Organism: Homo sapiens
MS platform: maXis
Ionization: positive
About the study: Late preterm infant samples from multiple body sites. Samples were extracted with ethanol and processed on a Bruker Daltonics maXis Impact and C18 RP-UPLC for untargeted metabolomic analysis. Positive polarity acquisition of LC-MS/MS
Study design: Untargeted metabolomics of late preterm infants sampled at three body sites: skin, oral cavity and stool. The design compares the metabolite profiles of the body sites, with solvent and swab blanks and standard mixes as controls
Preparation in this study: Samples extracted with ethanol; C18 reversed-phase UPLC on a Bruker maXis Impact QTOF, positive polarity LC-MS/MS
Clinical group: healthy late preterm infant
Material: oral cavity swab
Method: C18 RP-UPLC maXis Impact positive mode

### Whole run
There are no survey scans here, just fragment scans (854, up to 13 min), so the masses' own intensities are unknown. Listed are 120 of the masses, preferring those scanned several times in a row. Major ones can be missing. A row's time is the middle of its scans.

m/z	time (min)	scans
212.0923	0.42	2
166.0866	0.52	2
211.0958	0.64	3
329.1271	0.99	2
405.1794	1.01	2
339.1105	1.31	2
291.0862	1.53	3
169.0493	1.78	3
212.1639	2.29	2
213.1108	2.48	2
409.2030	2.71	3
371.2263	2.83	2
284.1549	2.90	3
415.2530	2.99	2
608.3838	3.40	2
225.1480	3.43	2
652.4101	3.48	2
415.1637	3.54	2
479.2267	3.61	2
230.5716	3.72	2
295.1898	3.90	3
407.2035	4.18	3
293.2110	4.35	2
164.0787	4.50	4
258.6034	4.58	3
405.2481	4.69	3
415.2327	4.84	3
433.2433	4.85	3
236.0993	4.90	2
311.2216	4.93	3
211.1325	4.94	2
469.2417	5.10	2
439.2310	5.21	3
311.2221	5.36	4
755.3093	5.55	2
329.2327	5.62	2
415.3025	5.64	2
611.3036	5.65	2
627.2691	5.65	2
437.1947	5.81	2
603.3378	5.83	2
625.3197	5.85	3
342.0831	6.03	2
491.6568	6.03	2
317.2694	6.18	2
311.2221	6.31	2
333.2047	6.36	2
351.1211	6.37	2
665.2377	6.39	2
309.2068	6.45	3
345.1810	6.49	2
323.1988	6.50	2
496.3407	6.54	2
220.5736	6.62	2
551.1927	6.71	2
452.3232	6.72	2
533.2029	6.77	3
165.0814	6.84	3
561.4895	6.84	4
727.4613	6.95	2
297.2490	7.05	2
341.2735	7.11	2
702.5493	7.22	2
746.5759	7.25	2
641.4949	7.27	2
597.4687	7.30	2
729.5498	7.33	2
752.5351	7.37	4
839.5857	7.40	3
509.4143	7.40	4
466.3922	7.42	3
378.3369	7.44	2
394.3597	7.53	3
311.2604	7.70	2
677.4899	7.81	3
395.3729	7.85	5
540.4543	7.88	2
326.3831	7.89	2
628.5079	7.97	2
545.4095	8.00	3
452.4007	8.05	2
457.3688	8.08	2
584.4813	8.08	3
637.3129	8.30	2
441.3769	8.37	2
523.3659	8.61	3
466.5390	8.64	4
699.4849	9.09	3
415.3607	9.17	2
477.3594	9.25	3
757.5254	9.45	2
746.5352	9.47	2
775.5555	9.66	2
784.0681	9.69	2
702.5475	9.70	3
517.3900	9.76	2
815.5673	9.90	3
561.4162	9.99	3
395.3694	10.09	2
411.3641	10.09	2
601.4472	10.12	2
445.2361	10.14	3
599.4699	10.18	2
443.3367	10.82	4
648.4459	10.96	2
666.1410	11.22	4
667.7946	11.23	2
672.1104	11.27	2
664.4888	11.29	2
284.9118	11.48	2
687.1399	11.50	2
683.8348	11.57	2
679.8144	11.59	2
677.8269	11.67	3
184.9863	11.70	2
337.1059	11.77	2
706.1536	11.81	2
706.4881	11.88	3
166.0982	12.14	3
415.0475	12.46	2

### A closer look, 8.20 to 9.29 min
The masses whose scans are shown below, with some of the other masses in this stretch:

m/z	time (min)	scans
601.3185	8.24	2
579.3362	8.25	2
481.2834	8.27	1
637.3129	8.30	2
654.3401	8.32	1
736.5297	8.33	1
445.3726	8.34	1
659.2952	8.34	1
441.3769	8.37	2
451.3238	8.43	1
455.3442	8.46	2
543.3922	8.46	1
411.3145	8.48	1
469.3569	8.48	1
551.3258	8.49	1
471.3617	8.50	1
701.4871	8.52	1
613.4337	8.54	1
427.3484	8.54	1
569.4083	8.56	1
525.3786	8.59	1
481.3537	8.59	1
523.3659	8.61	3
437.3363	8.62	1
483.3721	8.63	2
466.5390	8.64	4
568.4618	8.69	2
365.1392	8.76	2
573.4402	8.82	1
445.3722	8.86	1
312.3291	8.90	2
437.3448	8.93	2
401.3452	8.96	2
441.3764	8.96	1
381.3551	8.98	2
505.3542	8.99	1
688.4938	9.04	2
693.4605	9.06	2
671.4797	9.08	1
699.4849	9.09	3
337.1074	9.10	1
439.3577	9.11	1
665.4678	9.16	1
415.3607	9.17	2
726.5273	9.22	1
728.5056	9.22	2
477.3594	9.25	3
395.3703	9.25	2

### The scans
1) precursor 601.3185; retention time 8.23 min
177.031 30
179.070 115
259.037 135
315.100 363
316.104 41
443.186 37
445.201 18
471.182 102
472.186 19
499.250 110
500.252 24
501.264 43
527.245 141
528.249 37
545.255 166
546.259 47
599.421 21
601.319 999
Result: Best ion formula, uncertain: C28H51NaO10P+. A better scan would help confirm this. Confidence 0.80.
Assigned peaks: m/z 545.255 C24H43NaO10P+ (C4H8 lost) | m/z 601.319 precursor

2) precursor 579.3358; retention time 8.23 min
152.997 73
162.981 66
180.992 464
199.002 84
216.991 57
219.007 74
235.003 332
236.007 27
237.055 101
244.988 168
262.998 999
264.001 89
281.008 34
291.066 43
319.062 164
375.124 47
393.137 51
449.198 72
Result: Best ion formula, uncertain: C28H52O10P+. A better scan would help confirm this.

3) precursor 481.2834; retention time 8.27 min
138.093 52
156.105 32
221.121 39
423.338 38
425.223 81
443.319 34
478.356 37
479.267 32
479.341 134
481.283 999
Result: Best ion formula, uncertain: C32H37N2O2+. A better scan would help confirm this.

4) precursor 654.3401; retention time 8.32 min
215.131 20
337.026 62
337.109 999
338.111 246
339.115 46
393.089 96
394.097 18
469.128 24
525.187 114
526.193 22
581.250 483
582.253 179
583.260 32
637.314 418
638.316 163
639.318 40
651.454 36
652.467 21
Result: Mass differences fit NH3 to 637.314. Candidate ion formulas, none certain: C40H48NO7+ 0.27; C35H48N3O9+ 0.20.

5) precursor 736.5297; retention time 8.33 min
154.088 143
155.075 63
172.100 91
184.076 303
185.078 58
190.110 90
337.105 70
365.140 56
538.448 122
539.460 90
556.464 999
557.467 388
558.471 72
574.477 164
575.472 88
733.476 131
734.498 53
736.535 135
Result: Mass differences fit C6H10O5 to 574.477, C6H12O6 to 556.464.

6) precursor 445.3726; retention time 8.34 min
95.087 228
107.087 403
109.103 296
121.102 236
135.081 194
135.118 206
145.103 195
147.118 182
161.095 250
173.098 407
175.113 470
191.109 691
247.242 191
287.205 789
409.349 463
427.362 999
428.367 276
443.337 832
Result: Best ion formula, uncertain: C29H49O3+. A better scan would help confirm this. Confidence 0.85.
Assigned peaks: m/z 95.087 C7H11+ | m/z 107.087 C8H11+ | m/z 109.103 C8H13+ | m/z 121.102 C9H13+ | m/z 135.081 C9H11O+ | m/z 135.118 C10H15+ | m/z 145.103 C11H13+ | m/z 147.118 C11H15+ | m/z 161.095 C11H13O+ | m/z 173.098 C12H13O+ | m/z 175.113 C12H15O+ | m/z 191.109 C12H15O2+ | m/z 247.242 C18H31+ | m/z 409.349 C29H45O+ (2 H2O lost) | m/z 427.362 C29H47O2+ (H2O lost)

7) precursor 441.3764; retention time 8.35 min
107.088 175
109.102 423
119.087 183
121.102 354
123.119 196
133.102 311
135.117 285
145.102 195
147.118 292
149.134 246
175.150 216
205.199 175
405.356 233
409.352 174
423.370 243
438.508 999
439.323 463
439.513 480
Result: Likely formula C30H48O2 ([M+H]+, ion C30H49O2+). A better scan would help confirm this. Confidence 0.76.
Assigned peaks: m/z 109.102 C8H13+ | m/z 119.087 C9H11+ | m/z 121.102 C9H13+ | m/z 123.119 C9H15+ | m/z 133.102 C10H13+ | m/z 135.117 C10H15+ | m/z 145.102 C11H13+ | m/z 147.118 C11H15+ | m/z 149.134 C11H17+ | m/z 175.150 C13H19+ | m/z 405.356 C30H45+ (2 H2O lost) | m/z 409.352 C29H45O+ (CH4O lost)

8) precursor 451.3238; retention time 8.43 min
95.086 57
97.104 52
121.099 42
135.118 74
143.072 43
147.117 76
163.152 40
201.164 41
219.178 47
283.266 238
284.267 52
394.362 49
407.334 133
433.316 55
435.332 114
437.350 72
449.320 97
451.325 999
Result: Best ion formula, uncertain: C30H43O3+. A better scan would help confirm this. Confidence 0.70.
Assigned peaks: m/z 95.086 C7H11+ | m/z 135.118 C10H15+ | m/z 143.072 C7H11O3+ | m/z 147.117 C11H15+ | m/z 201.164 C15H21+ | m/z 283.266 C18H35O2+ | m/z 407.334 C29H43O+ (CO2 lost)

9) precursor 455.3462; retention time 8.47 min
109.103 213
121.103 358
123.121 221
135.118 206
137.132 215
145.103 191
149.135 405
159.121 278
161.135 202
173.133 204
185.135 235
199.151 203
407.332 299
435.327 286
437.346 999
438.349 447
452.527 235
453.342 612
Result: By mass alone: 135.118 C10H15+, 109.103 C8H13+.

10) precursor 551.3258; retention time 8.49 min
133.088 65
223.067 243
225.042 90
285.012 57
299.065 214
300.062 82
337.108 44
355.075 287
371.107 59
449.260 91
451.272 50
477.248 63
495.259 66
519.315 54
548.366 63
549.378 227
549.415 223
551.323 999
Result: Best ion formula, uncertain: C33H44FN2O4+. A better scan would help confirm this.

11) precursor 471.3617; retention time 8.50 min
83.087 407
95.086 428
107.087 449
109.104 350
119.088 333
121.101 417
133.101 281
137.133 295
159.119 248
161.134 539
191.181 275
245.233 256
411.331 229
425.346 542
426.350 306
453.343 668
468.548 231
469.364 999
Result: By mass alone: 137.133 C10H17+, 107.087 C8H11+, 83.087 C6H11+.

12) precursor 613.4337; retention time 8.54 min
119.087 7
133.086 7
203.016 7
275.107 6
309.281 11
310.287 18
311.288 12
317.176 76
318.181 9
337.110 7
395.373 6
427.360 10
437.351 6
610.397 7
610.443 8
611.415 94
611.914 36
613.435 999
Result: Best ion formula, uncertain: C32H62NaO9+. This ion alone may not settle the call.

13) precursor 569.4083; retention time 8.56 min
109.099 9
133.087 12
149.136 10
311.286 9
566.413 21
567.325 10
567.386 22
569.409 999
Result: Best ion formula, uncertain: C30H58NaO8+. This ion alone may not settle the call.

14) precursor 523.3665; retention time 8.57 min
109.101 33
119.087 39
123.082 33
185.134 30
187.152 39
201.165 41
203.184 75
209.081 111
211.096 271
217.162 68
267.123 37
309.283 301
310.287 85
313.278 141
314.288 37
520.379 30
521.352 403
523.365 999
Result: Best ion formula, uncertain: C28H52NaO7+. A better scan would help confirm this.

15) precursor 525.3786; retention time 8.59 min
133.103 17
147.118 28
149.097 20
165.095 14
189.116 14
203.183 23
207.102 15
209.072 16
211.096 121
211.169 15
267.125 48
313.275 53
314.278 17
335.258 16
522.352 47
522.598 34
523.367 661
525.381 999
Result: Likely formula C28H54O7 ([M+Na]+, ion C28H54NaO7+).

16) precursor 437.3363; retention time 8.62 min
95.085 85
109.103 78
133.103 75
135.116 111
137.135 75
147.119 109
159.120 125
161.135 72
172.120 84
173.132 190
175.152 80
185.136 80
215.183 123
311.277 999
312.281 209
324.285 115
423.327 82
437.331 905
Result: By mass alone: 137.135 C10H17+, 109.103 C8H13+.

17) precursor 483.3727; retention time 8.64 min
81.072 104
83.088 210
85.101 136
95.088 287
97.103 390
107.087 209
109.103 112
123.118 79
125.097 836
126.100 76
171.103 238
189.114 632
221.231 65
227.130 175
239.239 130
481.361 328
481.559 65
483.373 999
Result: By mass alone: 123.118 C9H15+, 107.087 C8H11+, 97.103 C7H13+, 95.088 C7H11+, 85.101 C6H13+, 83.088 C6H11+, 81.072 C6H9+. Candidate ion formulas, none certain: C28H51O6+ 0.09.

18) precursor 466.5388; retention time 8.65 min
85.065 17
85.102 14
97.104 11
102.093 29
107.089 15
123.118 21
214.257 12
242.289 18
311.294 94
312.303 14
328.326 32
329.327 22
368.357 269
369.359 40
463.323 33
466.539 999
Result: By mass alone: 123.118 C9H15+, 85.102 C6H13+.

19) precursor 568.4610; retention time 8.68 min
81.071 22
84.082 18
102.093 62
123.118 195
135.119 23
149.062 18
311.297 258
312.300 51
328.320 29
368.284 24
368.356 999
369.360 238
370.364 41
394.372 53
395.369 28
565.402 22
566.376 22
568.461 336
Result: Likely formula C33H61NO6 ([M+H]+, ion C33H62NO6+). Confidence 0.88.
Assigned peaks: m/z 102.093 C5H12NO+ | m/z 123.118 C9H15+ | m/z 311.297 C20H39O2+ | m/z 368.356 C23H46NO2+ | m/z 394.372 C25H48NO2+ | m/z 568.461 precursor
Structure candidates for C33H61NO6 [M+H]+, most likely first: CCCCCCCCCCCCCCCCCC(=O)OCCN1C(C)(C)CC(OC(=O)CCC(=O)O)CC1(C)C (in silico), p=0.22 | none of these, p=0.78

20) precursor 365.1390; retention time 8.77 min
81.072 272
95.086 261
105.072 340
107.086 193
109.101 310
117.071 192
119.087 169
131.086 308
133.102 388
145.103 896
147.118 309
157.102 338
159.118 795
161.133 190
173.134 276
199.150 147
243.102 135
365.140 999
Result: Best ion formula, uncertain: C22H21O5+. Confidence 0.64.
Assigned peaks: m/z 81.072 C6H9+ | m/z 95.086 C7H11+ | m/z 105.072 C8H9+ | m/z 107.086 C8H11+ | m/z 109.101 C8H13+ | m/z 117.071 C9H9+ | m/z 119.087 C9H11+ | m/z 131.086 C10H11+ | m/z 133.102 C10H13+ | m/z 145.103 C11H13+ | m/z 147.118 C11H15+ | m/z 157.102 C12H13+ | m/z 159.118 C12H15+ | m/z 243.102 C15H15O3+ | m/z 365.140 precursor

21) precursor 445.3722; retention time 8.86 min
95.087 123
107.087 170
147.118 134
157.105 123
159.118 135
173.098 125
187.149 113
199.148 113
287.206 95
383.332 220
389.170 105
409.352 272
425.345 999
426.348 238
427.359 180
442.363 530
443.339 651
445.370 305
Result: Best ion formula, uncertain: C29H49O3+. A better scan would help confirm this.

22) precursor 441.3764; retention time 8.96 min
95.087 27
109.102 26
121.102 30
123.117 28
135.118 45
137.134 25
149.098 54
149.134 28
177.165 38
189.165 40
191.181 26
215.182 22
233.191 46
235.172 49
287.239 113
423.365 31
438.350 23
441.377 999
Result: C30H48O2, [M+H]+: 11-oxo-alpha-amyrin or an isomer (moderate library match). CC1CCC2(C)CCC3(C)C(=CC(=O)C4C5(C)CCC(O)C(C)(C)C5CCC43C)C2C1C. Belongs to Lipids and lipid-like molecules > Prenol lipids.
Assigned peaks: m/z 95.087 C7H11+ | m/z 109.102 C8H13+ | m/z 121.102 C9H13+ | m/z 123.117 C9H15+ | m/z 135.118 C10H15+ | m/z 137.134 C10H17+ | m/z 149.098 C10H13O+ | m/z 149.134 C11H17+ | m/z 177.165 C13H21+ | m/z 189.165 C14H21+ | m/z 191.181 C14H23+ | m/z 215.182 C16H23+ | m/z 233.191 C16H25O+ | m/z 235.172 C15H23O2+ | m/z 287.239 C20H31O+ | m/z 423.365 C30H47O+ (H2O lost) | m/z 441.377 precursor

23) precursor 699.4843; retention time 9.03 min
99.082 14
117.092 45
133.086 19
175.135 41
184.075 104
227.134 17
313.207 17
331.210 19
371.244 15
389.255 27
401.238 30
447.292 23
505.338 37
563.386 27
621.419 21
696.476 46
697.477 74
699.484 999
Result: By mass alone: 99.082 C6H11O+.

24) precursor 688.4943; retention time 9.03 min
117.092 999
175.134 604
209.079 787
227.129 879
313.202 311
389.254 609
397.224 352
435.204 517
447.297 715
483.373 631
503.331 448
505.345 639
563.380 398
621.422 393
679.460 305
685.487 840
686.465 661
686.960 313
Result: Not annotated.

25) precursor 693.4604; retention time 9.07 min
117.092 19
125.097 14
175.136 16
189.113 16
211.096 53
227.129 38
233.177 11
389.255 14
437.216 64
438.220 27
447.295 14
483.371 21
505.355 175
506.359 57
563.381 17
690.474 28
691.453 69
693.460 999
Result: Best ion formula, uncertain: C37H66NaO10+.
Assigned peaks: m/z 117.092 C6H13O2+ | m/z 125.097 C8H13O+ | m/z 189.113 C9H17O4+ | m/z 227.129 C12H19O4+ | m/z 233.177 C12H25O4+ | m/z 437.216 C21H34NaO8+ | m/z 693.460 precursor

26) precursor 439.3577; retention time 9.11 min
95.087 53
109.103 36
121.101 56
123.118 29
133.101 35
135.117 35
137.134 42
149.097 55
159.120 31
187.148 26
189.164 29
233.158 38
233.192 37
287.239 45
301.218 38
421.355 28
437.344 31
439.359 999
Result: Likely formula C30H46O2 ([M+H]+, ion C30H47O2+). Confidence 0.98. Class: Prenol lipids.
Assigned peaks: m/z 95.087 C7H11+ | m/z 109.103 C8H13+ | m/z 121.101 C9H13+ | m/z 123.118 C9H15+ | m/z 133.101 C10H13+ | m/z 135.117 C10H15+ | m/z 137.134 C10H17+ | m/z 149.097 C10H13O+ | m/z 187.148 C14H19+ | m/z 189.164 C14H21+ | m/z 233.192 C16H25O+ | m/z 287.239 C20H31O+ | m/z 301.218 C20H29O2+ | m/z 439.359 precursor
Structure candidates for C30H46O2 [M+H]+, most likely first: CC1CCC2(C)CCC3(C)C(=CC(=O)C4C5(C)CCC(=O)C(C)(C)C5CCC43C)C2C1C, p=0.07 | Olean-12-ene-3,11-dione, CC1(C)CCC2(C)CCC3(C)C(=CC(=O)C4C5(C)CCC(=O)C(C)(C)C5CCC43C)C2C1, p=0.06 | none of these, p=0.87

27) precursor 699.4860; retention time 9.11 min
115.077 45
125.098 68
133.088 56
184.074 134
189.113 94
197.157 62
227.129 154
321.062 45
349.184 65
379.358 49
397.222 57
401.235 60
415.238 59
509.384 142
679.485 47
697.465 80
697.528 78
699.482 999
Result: Mass differences fit HF to 679.485. By mass alone: 125.098 C8H13O+.

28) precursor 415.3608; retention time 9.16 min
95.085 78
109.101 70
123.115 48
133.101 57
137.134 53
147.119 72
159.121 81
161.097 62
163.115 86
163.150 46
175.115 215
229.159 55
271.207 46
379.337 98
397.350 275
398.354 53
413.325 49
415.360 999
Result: Likely formula C28H46O2 ([M+H]+, ion C28H47O2+). Confidence 0.81. Class: Steroids and steroid derivatives.
Assigned peaks: m/z 95.085 C7H11+ | m/z 109.101 C8H13+ | m/z 123.115 C9H15+ | m/z 133.101 C10H13+ | m/z 137.134 C10H17+ | m/z 161.097 C11H13O+ | m/z 163.150 C12H19+ | m/z 229.159 C16H21O+ | m/z 271.207 C19H27O+ | m/z 379.337 C28H43+ (2 H2O lost) | m/z 397.350 C28H45O+ (H2O lost) | m/z 415.360 precursor
Structure candidates for C28H46O2 [M+H]+, most likely first: CC(C)C(C)CCC(C)C1CCC2C3C(C=O)=C4CC(O)CCC4(C)C3CCC12C, p=0.17 | 7-Ketocampesterol, CC(C)C(C)CCC(C)C1CCC2C3C(=O)C=C4CC(O)CCC4(C)C3CCC12C, p=0.12 | CCC(CCCC1CCC2C3C(=O)C=C4CC(O)CCC4(C)C3CCC12C)C(C)C, p=0.03 | none of these, p=0.68

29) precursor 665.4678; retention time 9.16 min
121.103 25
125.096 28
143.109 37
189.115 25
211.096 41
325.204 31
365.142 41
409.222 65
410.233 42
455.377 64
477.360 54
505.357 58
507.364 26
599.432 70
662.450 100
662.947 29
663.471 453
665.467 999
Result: By mass alone: 143.109 C8H15O2+, 121.103 C9H13+.

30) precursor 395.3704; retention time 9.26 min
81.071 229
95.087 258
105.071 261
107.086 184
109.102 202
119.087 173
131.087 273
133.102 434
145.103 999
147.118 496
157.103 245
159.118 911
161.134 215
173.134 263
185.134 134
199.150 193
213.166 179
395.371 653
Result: Likely formula C29H50O2 ([M+H-2H2O]+, ion C29H47+). Confidence 0.90. Class: Steroids and steroid derivatives.
Assigned peaks: m/z 81.071 C6H9+ | m/z 95.087 C7H11+ | m/z 105.071 C8H9+ | m/z 107.086 C8H11+ | m/z 109.102 C8H13+ | m/z 119.087 C9H11+ | m/z 131.087 C10H11+ | m/z 133.102 C10H13+ | m/z 145.103 C11H13+ | m/z 147.118 C11H15+ | m/z 157.103 C12H13+ | m/z 159.118 C12H15+ | m/z 161.134 C12H17+ | m/z 173.134 C13H17+ | m/z 185.134 C14H17+ | m/z 199.150 C15H19+ | m/z 213.166 C16H21+ | m/z 395.371 precursor

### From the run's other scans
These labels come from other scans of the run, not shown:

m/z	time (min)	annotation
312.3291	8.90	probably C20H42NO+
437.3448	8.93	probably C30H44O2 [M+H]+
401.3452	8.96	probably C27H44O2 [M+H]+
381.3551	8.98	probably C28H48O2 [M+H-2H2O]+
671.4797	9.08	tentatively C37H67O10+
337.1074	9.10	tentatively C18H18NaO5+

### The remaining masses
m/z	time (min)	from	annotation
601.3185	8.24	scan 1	tentatively C28H51NaO10P+
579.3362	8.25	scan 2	tentatively C28H52O10P+
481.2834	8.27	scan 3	tentatively C32H37N2O2+
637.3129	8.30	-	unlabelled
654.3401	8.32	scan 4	unlabelled
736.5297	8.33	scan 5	unlabelled
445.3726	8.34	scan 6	tentatively C29H49O3+
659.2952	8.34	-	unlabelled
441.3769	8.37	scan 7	probably C30H48O2 [M+H]+
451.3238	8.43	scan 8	tentatively C30H43O3+
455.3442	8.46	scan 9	unlabelled
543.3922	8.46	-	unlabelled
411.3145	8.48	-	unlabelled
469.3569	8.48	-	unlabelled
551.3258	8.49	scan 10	tentatively C33H44FN2O4+
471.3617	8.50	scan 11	unlabelled
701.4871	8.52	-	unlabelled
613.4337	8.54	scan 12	tentatively C32H62NaO9+
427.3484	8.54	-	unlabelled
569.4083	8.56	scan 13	tentatively C30H58NaO8+
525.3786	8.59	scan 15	probably C28H54O7 [M+Na]+
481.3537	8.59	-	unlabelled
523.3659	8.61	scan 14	tentatively C28H52NaO7+
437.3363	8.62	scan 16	unlabelled
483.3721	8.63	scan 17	unlabelled
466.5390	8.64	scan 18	unlabelled
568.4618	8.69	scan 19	probably C33H61NO6 [M+H]+
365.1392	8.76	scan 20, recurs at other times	tentatively C22H21O5+ (perhaps background, or a peak's tail)
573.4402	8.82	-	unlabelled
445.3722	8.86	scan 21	tentatively C29H49O3+
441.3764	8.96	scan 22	tentatively 11-oxo-alpha-amyrin or an isomer, C30H48O2 [M+H]+
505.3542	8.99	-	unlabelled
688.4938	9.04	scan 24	unlabelled
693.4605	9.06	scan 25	tentatively C37H66NaO10+
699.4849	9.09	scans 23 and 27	unlabelled
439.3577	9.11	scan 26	probably C30H46O2 [M+H]+
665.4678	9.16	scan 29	unlabelled
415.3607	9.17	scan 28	probably C28H46O2 [M+H]+
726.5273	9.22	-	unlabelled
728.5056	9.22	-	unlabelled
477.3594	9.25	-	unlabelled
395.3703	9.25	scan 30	probably C29H50O2 [M+H-2H2O]+